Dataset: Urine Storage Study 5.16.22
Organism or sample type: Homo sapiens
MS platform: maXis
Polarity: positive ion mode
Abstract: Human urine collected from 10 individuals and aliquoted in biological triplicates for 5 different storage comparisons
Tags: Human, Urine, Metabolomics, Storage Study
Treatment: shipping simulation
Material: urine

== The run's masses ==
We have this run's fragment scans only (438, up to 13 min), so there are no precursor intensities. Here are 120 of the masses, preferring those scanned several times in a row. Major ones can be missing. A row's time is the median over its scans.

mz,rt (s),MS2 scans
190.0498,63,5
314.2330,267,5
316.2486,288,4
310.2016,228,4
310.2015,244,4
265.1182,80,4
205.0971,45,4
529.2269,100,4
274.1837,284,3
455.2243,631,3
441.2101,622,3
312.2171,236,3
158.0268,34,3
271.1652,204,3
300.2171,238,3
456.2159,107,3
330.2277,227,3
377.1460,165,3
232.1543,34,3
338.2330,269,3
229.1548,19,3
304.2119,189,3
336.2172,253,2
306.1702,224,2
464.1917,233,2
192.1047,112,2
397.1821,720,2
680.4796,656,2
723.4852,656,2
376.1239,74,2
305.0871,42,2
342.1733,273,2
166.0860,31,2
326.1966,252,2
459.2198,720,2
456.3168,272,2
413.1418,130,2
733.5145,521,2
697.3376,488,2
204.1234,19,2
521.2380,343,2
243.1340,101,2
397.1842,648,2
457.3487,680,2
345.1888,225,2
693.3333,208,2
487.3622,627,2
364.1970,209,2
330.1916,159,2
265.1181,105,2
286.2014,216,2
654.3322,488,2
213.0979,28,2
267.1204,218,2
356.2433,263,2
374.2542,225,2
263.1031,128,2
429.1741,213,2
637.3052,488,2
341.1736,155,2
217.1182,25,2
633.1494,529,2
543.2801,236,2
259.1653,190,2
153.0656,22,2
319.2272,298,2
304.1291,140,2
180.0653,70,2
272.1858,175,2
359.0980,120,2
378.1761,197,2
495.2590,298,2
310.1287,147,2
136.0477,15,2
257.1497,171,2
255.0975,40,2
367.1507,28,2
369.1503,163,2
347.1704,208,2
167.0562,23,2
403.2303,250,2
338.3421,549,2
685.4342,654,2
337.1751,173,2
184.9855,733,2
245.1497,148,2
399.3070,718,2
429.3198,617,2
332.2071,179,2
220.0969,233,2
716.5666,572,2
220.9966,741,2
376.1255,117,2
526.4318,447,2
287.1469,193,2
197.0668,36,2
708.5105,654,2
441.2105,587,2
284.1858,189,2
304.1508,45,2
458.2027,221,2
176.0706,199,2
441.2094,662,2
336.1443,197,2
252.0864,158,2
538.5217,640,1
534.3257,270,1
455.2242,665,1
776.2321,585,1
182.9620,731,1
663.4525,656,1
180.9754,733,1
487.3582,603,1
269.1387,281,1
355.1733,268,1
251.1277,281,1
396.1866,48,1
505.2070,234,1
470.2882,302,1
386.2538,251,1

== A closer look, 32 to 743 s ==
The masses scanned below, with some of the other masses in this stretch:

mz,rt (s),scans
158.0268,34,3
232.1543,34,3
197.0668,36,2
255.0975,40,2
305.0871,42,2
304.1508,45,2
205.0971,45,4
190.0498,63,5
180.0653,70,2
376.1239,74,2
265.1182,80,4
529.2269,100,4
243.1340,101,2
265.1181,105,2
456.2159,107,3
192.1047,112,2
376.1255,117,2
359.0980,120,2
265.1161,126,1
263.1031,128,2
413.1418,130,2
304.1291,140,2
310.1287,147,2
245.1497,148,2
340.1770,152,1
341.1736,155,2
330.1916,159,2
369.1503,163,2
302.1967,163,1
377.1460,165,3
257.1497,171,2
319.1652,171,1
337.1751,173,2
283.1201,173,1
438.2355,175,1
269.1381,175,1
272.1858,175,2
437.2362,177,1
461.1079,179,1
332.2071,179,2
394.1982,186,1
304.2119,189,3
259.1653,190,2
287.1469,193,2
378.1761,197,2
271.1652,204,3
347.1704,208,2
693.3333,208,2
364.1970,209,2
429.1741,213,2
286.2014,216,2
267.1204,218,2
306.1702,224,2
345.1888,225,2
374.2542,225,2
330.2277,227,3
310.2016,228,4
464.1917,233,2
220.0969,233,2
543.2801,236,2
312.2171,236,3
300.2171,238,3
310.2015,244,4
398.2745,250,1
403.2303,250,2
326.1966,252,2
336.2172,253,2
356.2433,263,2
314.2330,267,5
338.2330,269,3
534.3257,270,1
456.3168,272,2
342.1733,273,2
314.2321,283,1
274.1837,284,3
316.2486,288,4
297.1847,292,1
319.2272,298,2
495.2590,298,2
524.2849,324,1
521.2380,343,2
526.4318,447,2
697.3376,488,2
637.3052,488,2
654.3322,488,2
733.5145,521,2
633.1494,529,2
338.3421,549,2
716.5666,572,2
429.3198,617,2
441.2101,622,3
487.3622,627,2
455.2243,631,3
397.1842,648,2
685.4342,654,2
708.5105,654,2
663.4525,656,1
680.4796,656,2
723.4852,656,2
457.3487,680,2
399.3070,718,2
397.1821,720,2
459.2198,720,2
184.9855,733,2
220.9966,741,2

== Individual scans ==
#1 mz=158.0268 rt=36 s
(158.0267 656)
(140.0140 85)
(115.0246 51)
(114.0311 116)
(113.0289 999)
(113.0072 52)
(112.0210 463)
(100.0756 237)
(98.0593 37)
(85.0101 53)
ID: [M+H]+ of C6H7NO2S, probably Cc1ncsc1CC(=O)O.
Ranked candidates for C6H7NO2S [M+H]+: Cc1ncsc1CC(=O)O 0.73; something else 0.27
Annotated peaks: 85.0101 C4H5S+ (loss of C2H3NO2); 112.0210 C5H6NS+ (loss of CH2O2); 158.0267 precursor

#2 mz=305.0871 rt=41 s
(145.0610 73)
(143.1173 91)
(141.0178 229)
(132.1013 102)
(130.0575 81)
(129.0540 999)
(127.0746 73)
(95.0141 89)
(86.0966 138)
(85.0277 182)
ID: Formula candidates: C9H19N2NaO6P+ 0.16. Losses from the precursor: C6H8O6 to 129.0540. Fragments with one fitting formula: 86.0966 C5H12N+, 85.0277 C4H5O2+.

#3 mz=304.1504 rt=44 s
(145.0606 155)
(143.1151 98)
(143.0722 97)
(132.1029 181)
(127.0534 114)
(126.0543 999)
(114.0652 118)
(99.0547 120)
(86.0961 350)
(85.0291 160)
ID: Tentative composition C12H22N3O6+. This spectrum alone may not be enough to confirm it.
Annotated peaks: 85.0291 C4H5O2+; 86.0961 C5H12N+; 99.0547 C4H7N2O+; 114.0652 C4H8N3O+; 126.0543 C6H8NO2+; 127.0534 C10H7+; 145.0606 C5H9N2O3+

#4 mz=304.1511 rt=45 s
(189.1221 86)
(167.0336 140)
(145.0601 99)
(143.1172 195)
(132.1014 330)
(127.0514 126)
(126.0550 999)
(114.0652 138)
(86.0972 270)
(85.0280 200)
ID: Fragments with one fitting formula: 145.0601 C5H9N2O3+, 126.0550 C6H8NO2+, 114.0652 C4H8N3O+, 85.0280 C4H5O2+.

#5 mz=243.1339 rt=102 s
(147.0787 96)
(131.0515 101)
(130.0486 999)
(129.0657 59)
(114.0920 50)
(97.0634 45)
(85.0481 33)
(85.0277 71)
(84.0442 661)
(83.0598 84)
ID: Ion formula C11H19N2O4+; adduct and structure open. This scan alone may not settle the call.
Annotated peaks: 83.0598 C4H7N2+; 84.0442 C4H6NO+; 85.0277 C4H5O2+; 114.0920 C6H12NO+; 129.0657 C5H9N2O2+; 130.0486 C5H8NO3+

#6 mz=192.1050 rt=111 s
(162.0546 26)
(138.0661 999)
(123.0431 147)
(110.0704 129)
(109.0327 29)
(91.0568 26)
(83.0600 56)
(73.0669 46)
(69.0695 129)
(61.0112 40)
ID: Tentative composition C8H18NO2S+. This spectrum alone may not be enough to confirm it. Much of the strong signal is not assigned to this ion.

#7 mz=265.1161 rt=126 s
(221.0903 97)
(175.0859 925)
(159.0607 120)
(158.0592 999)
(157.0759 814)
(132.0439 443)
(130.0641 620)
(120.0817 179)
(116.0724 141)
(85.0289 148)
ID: Ion C11H18N2NaO4+, likely [M+Na]+ of C11H18N2O4; structure open. This ion alone may not settle the call.
Annotated peaks: 85.0289 C4H5O2+; 130.0641 C9H8N+; 132.0439 C8H6NO+; 157.0759 C10H9N2+; 158.0592 C10H8NO+; 175.0859 C10H11N2O+; 221.0903 C9H14N2NaO3+ (loss of C2H4O)

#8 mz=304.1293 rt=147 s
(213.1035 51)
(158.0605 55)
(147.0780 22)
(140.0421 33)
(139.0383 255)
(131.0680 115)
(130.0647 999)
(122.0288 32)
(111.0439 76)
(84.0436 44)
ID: [M+H]+ of C15H17N3O4; best candidate, uncertain: indol-3-ylacetylglutamine, NC(=O)CCC(NC(=O)Cc1c[nH]c2ccccc12)C(=O)O.
Ranked candidates for C15H17N3O4 [M+H]+: indol-3-ylacetylglutamine, NC(=O)CCC(NC(=O)Cc1c[nH]c2ccccc12)C(=O)O 0.54; something else 0.46
Annotated peaks: 84.0436 C4H6NO+; 111.0439 C6H7O2+; 130.0647 C9H8N+; 139.0383 C7H7O3+; 158.0605 C10H8NO+

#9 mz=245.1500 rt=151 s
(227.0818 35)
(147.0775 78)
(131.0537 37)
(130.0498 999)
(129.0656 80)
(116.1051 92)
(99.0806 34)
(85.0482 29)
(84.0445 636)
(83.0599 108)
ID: [M+H]+ of C11H20N2O4, probably hexanoylglutamine, CCCCCC(=O)NC(CCC(N)=O)C(=O)O.
Ranked candidates for C11H20N2O4 [M+H]+: hexanoylglutamine, CCCCCC(=O)NC(CCC(N)=O)C(=O)O 0.78; something else 0.22
Annotated peaks: 83.0599 C4H7N2+; 84.0445 C4H6NO+; 129.0656 C5H9N2O2+; 130.0498 C5H8NO3+ (piece *C(CCC(N)=O)C(=O)O)

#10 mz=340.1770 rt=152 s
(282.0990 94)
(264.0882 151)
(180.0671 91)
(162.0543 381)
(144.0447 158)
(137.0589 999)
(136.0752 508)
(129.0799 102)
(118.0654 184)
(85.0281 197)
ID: Ion C17H26NO6+, likely [M+H]+ of C17H25NO6; structure open.
Ranked candidates for C17H25NO6 [M+H]+: COc1cc(CCC(=O)OC(CC(=O)[O-])C[N+](C)(C)C)ccc1O (in silico) 0.13; something else 0.87
Annotated peaks: 85.0281 C4H5O2+; 118.0654 C8H8N+; 136.0752 C8H10NO+; 137.0589 C8H9O2+; 144.0447 C9H6NO+; 162.0543 C9H8NO2+

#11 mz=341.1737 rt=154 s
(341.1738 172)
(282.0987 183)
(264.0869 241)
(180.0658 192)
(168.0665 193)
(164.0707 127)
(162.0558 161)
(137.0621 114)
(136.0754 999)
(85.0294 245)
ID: Losses from the precursor: C3H9N to 282.0987. Fragments with one fitting formula: 136.0754 C8H10NO+. Often a marker: 136.0754 (tyrosine immonium); isomers are possible.

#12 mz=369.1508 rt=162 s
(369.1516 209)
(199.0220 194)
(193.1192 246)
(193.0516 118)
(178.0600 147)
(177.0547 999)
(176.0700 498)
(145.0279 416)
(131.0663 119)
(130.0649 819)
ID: Losses from the precursor: C6H8O6 to 193.1192. Fragments with one fitting formula: 130.0649 C9H8N+. Often a marker: 130.0649 (indole methylene); isomers are possible.

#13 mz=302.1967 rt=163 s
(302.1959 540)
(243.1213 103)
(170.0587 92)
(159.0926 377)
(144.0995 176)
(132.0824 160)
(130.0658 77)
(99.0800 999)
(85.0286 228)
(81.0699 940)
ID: Tentative composition C15H28NO5+.
Annotated peaks: 81.0699 C6H9+; 85.0286 C4H5O2+; 99.0800 C6H11O+; 130.0658 C9H8N+; 243.1213 C12H19O5+ (loss of C3H9N); 302.1959 precursor

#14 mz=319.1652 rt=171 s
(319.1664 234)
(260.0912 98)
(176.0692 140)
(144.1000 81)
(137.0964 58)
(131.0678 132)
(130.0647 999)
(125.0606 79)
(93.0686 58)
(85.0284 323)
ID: Tentative composition C17H23N2O4+. This ion alone may not settle the call.
Annotated peaks: 85.0284 C4H5O2+; 130.0647 C9H8N+; 137.0964 C9H13O+; 260.0912 C14H14NO4+ (loss of C3H9N); 319.1664 precursor

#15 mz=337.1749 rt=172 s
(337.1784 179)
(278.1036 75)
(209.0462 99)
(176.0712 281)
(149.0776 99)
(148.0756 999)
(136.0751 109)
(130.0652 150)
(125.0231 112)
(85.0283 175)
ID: Tentative composition C17H25N2O5+.
Ranked candidates for C17H24N2O5 [M+H]+: C[N+](C)(C)CC(CC(=O)[O-])OC(=O)CCC(=O)Nc1ccccc1 (in silico) 0.14; something else 0.86
Annotated peaks: 85.0283 C4H5O2+; 125.0231 C6H5O3+; 130.0652 C9H8N+; 136.0751 C8H10NO+; 148.0756 C9H10NO+; 176.0712 C10H10NO2+; 337.1784 precursor

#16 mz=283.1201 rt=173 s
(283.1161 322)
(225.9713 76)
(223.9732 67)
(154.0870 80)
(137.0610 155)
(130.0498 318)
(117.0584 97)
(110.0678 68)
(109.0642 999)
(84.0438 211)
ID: Losses from the precursor: C6H10O4 to 137.0610. Fragments with one fitting formula: 84.0438 C4H6NO+. Often a marker: 84.0438 (glutamate or glutamine fragment); isomers are possible.

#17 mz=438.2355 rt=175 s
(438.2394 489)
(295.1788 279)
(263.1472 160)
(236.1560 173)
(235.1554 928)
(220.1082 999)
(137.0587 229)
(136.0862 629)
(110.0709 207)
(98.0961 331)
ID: Losses from the precursor: C8H13NO5 to 235.1554. Fragments with one fitting formula: 136.0862 C7H10N3+, 110.0709 C5H8N3+, 98.0961 C6H12N+. Often a marker: 110.0709 (histidine immonium); isomers are possible.

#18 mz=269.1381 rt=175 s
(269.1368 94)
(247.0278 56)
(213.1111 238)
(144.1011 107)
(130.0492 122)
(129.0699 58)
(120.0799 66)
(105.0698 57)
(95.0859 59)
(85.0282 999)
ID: Tentative composition C14H21O5+. This spectrum alone may not be enough to confirm it.
Annotated peaks: 85.0282 C4H5O2+; 95.0859 C7H11+; 105.0698 C8H9+; 129.0699 C10H9+; 213.1111 C11H17O4+ (loss of C3H4O); 269.1368 precursor

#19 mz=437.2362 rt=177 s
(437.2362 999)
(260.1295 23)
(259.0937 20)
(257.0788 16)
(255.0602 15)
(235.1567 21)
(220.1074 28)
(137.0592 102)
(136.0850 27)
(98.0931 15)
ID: Ion formula C18H38NaO10+; adduct and structure open. This ion alone may not settle the call.

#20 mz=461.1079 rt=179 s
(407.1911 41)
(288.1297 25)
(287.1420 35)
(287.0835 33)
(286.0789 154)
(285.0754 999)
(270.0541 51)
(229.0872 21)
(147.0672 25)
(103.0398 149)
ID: Ion C22H21O11+, likely [M+H]+ of C22H20O11; structure open. This scan alone may not settle the call.
Annotated peaks: 285.0754 C16H13O5+

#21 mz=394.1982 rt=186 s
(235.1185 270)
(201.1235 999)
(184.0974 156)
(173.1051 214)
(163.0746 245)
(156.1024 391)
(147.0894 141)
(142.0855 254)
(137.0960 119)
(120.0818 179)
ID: Fragments with one fitting formula: 156.1024 C8H14NO2+, 137.0960 C9H13O+.

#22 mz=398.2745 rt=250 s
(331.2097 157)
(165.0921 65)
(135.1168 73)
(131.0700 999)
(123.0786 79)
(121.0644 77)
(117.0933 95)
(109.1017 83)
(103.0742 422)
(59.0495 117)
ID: Ion C18H40NO8+, likely [M+NH4]+ of C18H36O8; structure open. This ion alone may not settle the call.
Annotated peaks: 59.0495 C3H7O+; 103.0742 C5H11O2+; 109.1017 C8H13+; 121.0644 C8H9O+; 131.0700 C6H11O3+; 135.1168 C10H15+; 331.2097 C17H31O6+

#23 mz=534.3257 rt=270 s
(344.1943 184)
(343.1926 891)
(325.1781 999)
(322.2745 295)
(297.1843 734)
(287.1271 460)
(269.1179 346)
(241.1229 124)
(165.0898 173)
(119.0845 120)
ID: Fragments with one fitting formula: 119.0845 C9H11+.

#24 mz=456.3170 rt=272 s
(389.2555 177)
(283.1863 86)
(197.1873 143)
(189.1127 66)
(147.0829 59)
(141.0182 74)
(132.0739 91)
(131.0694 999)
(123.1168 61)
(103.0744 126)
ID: Ion C21H46NO9+, likely [M+NH4]+ of C21H42O9; structure open.
Annotated peaks: 103.0744 C5H11O2+; 123.1168 C9H15+; 131.0694 C6H11O3+; 141.0182 C6H5O4+; 189.1127 C9H17O4+

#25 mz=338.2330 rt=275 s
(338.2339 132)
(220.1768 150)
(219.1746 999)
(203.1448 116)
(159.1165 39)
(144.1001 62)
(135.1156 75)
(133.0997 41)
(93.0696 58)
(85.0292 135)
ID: Ion formula C19H32NO4+; adduct and structure open. This scan alone may not settle the call.
Annotated peaks: 85.0292 C4H5O2+; 93.0696 C7H9+; 135.1156 C10H15+; 219.1746 C15H23O+; 338.2339 precursor

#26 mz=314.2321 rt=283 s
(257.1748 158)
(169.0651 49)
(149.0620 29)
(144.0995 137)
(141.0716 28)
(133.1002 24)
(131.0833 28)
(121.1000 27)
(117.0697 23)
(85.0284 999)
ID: Tentative composition C17H32NO4+.
Annotated peaks: 85.0284 C4H5O2+; 257.1748 C14H25O4+ (loss of C3H7N)

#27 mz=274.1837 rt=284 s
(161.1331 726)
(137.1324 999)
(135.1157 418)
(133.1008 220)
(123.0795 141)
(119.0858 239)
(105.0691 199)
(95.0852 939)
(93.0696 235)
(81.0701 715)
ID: Tentative composition C14H28NO2S+.
Annotated peaks: 81.0701 C6H9+; 93.0696 C7H9+; 95.0852 C7H11+; 105.0691 C8H9+; 119.0858 C9H11+; 123.0795 C8H11O+; 133.1008 C10H13+; 135.1157 C10H15+; 137.1324 C10H17+; 161.1331 C12H17+

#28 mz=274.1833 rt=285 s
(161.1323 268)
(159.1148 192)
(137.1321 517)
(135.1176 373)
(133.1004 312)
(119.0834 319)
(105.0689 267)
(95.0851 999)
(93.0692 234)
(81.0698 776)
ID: Tentative composition C14H28NO2S+.
Annotated peaks: 81.0698 C6H9+; 93.0692 C7H9+; 95.0851 C7H11+; 105.0689 C8H9+; 133.1004 C10H13+; 137.1321 C10H17+; 161.1323 C12H17+

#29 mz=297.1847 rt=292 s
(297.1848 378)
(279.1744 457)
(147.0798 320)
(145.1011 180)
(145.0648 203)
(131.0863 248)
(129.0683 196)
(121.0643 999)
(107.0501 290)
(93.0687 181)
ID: Ion formula C20H25O2+; adduct and structure open. This scan alone may not settle the call.
Annotated peaks: 93.0687 C7H9+; 121.0643 C8H9O+; 131.0863 C10H11+; 145.0648 C10H9O+; 145.1011 C11H13+; 147.0798 C10H11O+; 279.1744 C20H23O+ (loss of H2O); 297.1848 precursor

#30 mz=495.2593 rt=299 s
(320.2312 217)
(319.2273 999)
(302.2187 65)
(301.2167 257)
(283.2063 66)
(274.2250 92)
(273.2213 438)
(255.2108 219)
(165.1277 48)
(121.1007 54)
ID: Tentative composition C26H39O9+.
Ranked candidates for C26H38O9 [M+H]+: CC12CCC3C(CCC4C(C)(C(=O)OC5OC(C(=O)O)C(O)C(O)C5O)CCCC34C)(CC1=O)C2 (in silico) 0.11; something else 0.89
Annotated peaks: 121.1007 C9H13+; 165.1277 C11H17O+; 255.2108 C19H27+; 273.2213 C19H29O+; 283.2063 C20H27O+; 301.2167 C20H29O2+; 319.2273 C20H31O3+

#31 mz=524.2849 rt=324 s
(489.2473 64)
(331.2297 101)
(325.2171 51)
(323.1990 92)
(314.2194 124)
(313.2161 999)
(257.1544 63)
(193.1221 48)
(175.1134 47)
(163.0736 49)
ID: Ion C27H42NO9+, likely [M+NH4]+ of C27H38O9; structure open.
Annotated peaks: 193.1221 C12H17O2+; 257.1544 C17H21O2+; 313.2161 C21H29O2+; 325.2171 C22H29O2+; 331.2297 C24H29N+•; 489.2473 C27H37O8+ (loss of H2O + NH3)

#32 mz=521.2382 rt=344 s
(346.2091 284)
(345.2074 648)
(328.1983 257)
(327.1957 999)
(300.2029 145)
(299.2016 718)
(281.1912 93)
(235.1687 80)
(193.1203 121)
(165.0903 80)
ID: Ion formula C27H37O10+; adduct and structure open. This ion alone may not settle the call.

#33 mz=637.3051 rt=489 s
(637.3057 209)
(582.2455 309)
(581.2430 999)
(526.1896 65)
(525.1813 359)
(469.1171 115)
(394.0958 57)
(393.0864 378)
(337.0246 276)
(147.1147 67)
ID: Tentative composition C33H51O8P2+.
Ranked candidates for C33H50O8P2 [M+H]+: CC(C)(C)c1ccc(OP2(=O)OCC3(CO2)COP(=O)(Oc2ccc(C(C)(C)C)cc2C(C)(C)C)OC3)c(C(C)(C)C)c1 0.47; something else 0.53
Annotated peaks: 393.0864 C15H23O8P2+; 469.1171 C21H27O8P2+; 525.1813 C25H35O8P2+; 581.2430 C29H43O8P2+ (loss of C4H8); 637.3057 precursor

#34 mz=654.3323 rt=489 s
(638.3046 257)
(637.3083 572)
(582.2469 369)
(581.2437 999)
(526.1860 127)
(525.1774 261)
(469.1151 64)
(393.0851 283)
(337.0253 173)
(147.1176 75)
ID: Tentative composition C33H54NO8P2+. This spectrum alone may not be enough to confirm it.
Ranked candidates for C33H50O8P2 [M+NH4]+: CC(C)(C)c1ccc(OP2(=O)OCC3(CO2)COP(=O)(Oc2ccc(C(C)(C)C)cc2C(C)(C)C)OC3)c(C(C)(C)C)c1 0.34; something else 0.66
Annotated peaks: 337.0253 C18H10O5P+; 393.0851 C15H23O8P2+; 469.1151 C21H27O8P2+; 525.1774 C25H35O8P2+; 526.1860 C25H36O8P2+•; 581.2437 C29H43O8P2+ (loss of C4H11N)

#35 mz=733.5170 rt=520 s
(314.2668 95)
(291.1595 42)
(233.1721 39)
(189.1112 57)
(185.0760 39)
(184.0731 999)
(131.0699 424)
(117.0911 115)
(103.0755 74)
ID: Fragments with one fitting formula: 117.0911 C6H13O2+, 103.0755 C5H11O2+.

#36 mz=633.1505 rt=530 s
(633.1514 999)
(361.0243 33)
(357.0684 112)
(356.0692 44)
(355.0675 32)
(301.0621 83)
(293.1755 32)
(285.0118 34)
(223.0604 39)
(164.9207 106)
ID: Reads as siloxane background ion. This scan alone may not settle the call.

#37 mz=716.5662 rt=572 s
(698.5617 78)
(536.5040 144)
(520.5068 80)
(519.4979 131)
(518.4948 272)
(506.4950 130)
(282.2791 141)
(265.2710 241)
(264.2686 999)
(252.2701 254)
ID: A weak lead: HexCer 34:1;O3, C40H77NO9, [M+H]+. This scan alone may not settle the call.
Annotated peaks: 264.2686 C18H34N+; 282.2791 C18H36NO+; 518.4948 C34H64NO2+; 520.5068 C34H66NO2+; 536.5040 C34H66NO3+

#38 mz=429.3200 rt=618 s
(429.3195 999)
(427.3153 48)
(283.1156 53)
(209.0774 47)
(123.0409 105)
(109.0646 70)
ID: Tentative composition C24H45O6+. This scan alone may not settle the call.

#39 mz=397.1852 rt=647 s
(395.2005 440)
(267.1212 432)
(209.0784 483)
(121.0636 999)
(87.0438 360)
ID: Tentative composition C20H29O8+. This scan alone may not settle the call.
Ranked candidates for C20H28O8 [M+H]+: COC(=O)C=CC(=O)OC1OC2OC3(C)CCC4C(C)CCC(C1C)C24OO3 0.27; something else 0.73
Annotated peaks: 87.0438 C4H7O2+; 121.0636 C8H9O+; 267.1212 C14H19O5+

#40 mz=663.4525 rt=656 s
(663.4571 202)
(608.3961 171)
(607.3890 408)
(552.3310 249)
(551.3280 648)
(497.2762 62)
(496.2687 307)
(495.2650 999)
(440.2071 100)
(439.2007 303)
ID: [M+H]+ of Tris(2,4-di-tert-butylphenyl)phosphate (C42H63O4P); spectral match. CC(C)(C)c1ccc(OP(=O)(Oc2ccc(C(C)(C)C)cc2C(C)(C)C)Oc2ccc(C(C)(C)C)cc2C(C)(C)C)c(C(C)(C)C)c1 Stereochemistry is not determined.
Annotated peaks: 439.2007 C26H32O4P+; 495.2650 C30H40O4P+; 551.3280 C34H48O4P+; 607.3890 C38H56O4P+ (loss of C4H8); 608.3961 C38H57O4P+•; 663.4571 precursor

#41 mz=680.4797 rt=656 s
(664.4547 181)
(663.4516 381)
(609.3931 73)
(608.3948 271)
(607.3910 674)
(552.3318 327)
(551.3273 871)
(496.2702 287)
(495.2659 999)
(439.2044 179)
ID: Appears at about the same time as scan 40, and the two masses fit one molecule, C42H63O4P, as [M+H]+ there and [M+NH4]+ here. [M+NH4]+ of C42H63O4P, probably Tris(2,4-di-tert-butylphenyl)phosphate, CC(C)(C)c1ccc(OP(=O)(Oc2ccc(C(C)(C)C)cc2C(C)(C)C)Oc2ccc(C(C)(C)C)cc2C(C)(C)C)c(C(C)(C)C)c1.
Ranked candidates for C42H63O4P [M+NH4]+: Tris(2,4-di-tert-butylphenyl)phosphate, CC(C)(C)c1ccc(OP(=O)(Oc2ccc(C(C)(C)C)cc2C(C)(C)C)Oc2ccc(C(C)(C)C)cc2C(C)(C)C)c(C(C)(C)C)c1 0.80; something else 0.20
Annotated peaks: 439.2044 C26H32O4P+; 495.2659 C30H40O4P+; 551.3273 C34H48O4P+; 607.3910 C38H56O4P+ (loss of C4H11N); 663.4516 C42H64O4P+ (loss of NH3)

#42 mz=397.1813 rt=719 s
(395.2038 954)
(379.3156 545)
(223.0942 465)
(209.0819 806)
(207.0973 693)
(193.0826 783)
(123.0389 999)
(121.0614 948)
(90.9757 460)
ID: Tentative composition C18H30NaO8+. This scan alone may not settle the call.

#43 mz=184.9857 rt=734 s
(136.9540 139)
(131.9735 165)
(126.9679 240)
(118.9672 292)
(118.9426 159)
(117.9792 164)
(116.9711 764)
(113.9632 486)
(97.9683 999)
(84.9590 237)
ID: Reads as inorganic or metal-containing ion.

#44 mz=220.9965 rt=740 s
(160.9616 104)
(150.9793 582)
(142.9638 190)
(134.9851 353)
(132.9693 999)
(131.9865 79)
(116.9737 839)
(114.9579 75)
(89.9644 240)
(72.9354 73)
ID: Reads as inorganic or metal-containing ion.

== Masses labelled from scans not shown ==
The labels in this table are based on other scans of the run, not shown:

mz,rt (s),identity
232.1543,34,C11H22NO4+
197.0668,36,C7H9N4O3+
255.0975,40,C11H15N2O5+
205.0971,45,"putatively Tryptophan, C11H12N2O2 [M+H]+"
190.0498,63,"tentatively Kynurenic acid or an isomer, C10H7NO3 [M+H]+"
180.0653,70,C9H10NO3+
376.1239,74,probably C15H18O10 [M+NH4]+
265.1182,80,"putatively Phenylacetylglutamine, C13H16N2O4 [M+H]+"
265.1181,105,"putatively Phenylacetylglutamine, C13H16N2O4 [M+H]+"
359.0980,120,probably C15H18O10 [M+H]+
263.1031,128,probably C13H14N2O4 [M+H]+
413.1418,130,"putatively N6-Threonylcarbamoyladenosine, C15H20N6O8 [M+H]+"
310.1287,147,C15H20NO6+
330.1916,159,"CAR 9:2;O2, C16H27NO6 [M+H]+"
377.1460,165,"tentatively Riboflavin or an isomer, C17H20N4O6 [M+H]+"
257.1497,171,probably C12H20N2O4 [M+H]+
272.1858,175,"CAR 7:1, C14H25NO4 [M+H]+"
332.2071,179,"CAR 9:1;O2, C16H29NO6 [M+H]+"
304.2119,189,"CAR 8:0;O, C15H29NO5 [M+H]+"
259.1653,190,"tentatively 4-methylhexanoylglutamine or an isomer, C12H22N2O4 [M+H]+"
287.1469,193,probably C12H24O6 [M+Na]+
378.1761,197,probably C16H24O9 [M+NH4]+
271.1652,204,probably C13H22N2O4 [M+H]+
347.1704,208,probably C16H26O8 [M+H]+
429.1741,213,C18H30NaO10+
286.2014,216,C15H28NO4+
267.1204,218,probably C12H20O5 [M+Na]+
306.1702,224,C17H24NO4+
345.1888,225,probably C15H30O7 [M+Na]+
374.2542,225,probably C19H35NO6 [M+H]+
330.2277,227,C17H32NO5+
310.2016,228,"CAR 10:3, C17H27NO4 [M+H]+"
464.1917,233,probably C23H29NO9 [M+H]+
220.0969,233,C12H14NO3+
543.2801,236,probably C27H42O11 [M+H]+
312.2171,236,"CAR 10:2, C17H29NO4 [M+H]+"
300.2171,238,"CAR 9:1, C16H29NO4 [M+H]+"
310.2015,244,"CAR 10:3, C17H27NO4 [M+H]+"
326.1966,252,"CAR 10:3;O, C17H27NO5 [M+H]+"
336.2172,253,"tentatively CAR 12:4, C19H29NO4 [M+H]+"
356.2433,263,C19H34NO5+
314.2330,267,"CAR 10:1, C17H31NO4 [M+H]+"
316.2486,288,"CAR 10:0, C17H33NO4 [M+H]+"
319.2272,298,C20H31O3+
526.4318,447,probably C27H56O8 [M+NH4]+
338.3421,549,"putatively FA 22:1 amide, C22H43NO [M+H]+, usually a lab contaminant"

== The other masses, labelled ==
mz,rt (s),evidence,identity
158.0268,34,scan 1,"likely Cc1ncsc1CC(=O)O, C6H7NO2S [M+H]+"
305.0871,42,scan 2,no label
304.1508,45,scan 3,tentatively C12H22N3O6+
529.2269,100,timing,probably [2M+H]+ of the molecule that gives 265.1181 (putatively Phenylacetylglutamine)
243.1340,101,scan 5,probably C11H19N2O4+
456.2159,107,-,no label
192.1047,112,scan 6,tentatively C8H18NO2S+ (the spectrum may be mixed)
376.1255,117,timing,probably [M+NH4]+ of the molecule that gives 359.0980 (C15H18O10)
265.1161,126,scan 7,probably C11H18N2O4 [M+Na]+
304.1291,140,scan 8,"tentatively indol-3-ylacetylglutamine, C15H17N3O4 [M+H]+"
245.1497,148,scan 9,"likely hexanoylglutamine, C11H20N2O4 [M+H]+"
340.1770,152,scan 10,probably C17H25NO6 [M+H]+
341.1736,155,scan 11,no label
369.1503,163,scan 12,no label
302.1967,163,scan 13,tentatively C15H28NO5+
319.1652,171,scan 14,tentatively C17H23N2O4+
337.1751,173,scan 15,tentatively C17H25N2O5+
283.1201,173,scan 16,no label
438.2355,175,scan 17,no label
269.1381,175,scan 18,tentatively C14H21O5+
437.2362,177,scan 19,probably C18H38NaO10+
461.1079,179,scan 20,probably C22H20O11 [M+H]+
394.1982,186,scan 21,no label
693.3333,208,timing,probably [2M+H]+ of the molecule that gives 347.1704 (C16H26O8)
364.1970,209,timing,probably [M+NH4]+ of the molecule that gives 347.1704 (C16H26O8)
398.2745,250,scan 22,probably C18H36O8 [M+NH4]+
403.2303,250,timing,probably [M+Na]+ of the molecule that gives 398.2745 (C18H36O8)
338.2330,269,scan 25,probably C19H32NO4+
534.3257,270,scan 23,no label
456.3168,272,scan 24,probably C21H42O9 [M+NH4]+
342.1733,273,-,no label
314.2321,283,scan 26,tentatively C17H32NO4+
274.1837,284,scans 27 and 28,tentatively C14H28NO2S+
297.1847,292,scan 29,probably C20H25O2+
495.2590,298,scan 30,tentatively C26H39O9+
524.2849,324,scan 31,probably C27H38O9 [M+NH4]+
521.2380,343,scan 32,probably C27H37O10+
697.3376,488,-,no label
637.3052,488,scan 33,tentatively C33H51O8P2+
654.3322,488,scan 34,tentatively C33H54NO8P2+
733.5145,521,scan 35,no label
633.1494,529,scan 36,probably a siloxane background ion
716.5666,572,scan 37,"tentatively HexCer 34:1;O3, C40H77NO9 [M+H]+"
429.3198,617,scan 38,tentatively C24H45O6+
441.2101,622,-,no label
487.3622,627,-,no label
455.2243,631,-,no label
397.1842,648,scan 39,tentatively C20H29O8+
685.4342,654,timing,"probably [M+Na]+ of the molecule that gives 663.4525 (putatively Tris(2,4-di-tert-butylphenyl)phosphate), usually a lab contaminant"
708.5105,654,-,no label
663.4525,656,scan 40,"putatively Tris(2,4-di-tert-butylphenyl)phosphate, C42H63O4P [M+H]+, usually a lab contaminant"
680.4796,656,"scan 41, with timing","probably [M+NH4]+ of the molecule that gives 663.4525 (putatively Tris(2,4-di-tert-butylphenyl)phosphate), usually a lab contaminant"
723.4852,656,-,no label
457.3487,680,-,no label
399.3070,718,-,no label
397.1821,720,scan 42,tentatively C18H30NaO8+
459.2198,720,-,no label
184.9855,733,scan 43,probably an inorganic or metal-containing ion
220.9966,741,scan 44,probably an inorganic or metal-containing ion

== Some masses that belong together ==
- At 105 s, 2 masses probably come from one molecule, putatively Phenylacetylglutamine (C13H16N2O4): 265.1181 [M+H]+ and 529.2269 [2M+H]+.
- At 120 s, 2 masses probably come from one molecule, C15H18O10: 359.0980 [M+H]+ and 376.1255 [M+NH4]+.
- At 208 s, 3 masses probably come from one molecule, C16H26O8: 347.1704 [M+H]+, 364.1970 [M+NH4]+ and 693.3333 [2M+H]+.
- At 250 s, 2 masses probably come from one molecule, C18H36O8: 398.2745 [M+NH4]+ and 403.2303 [M+Na]+.
- At 656 s, 3 masses probably come from one molecule, putatively Tris(2,4-di-tert-butylphenyl)phosphate (C42H63O4P), usually a lab contaminant: 663.4525 [M+H]+, 685.4342 [M+Na]+ and 680.4796 [M+NH4]+.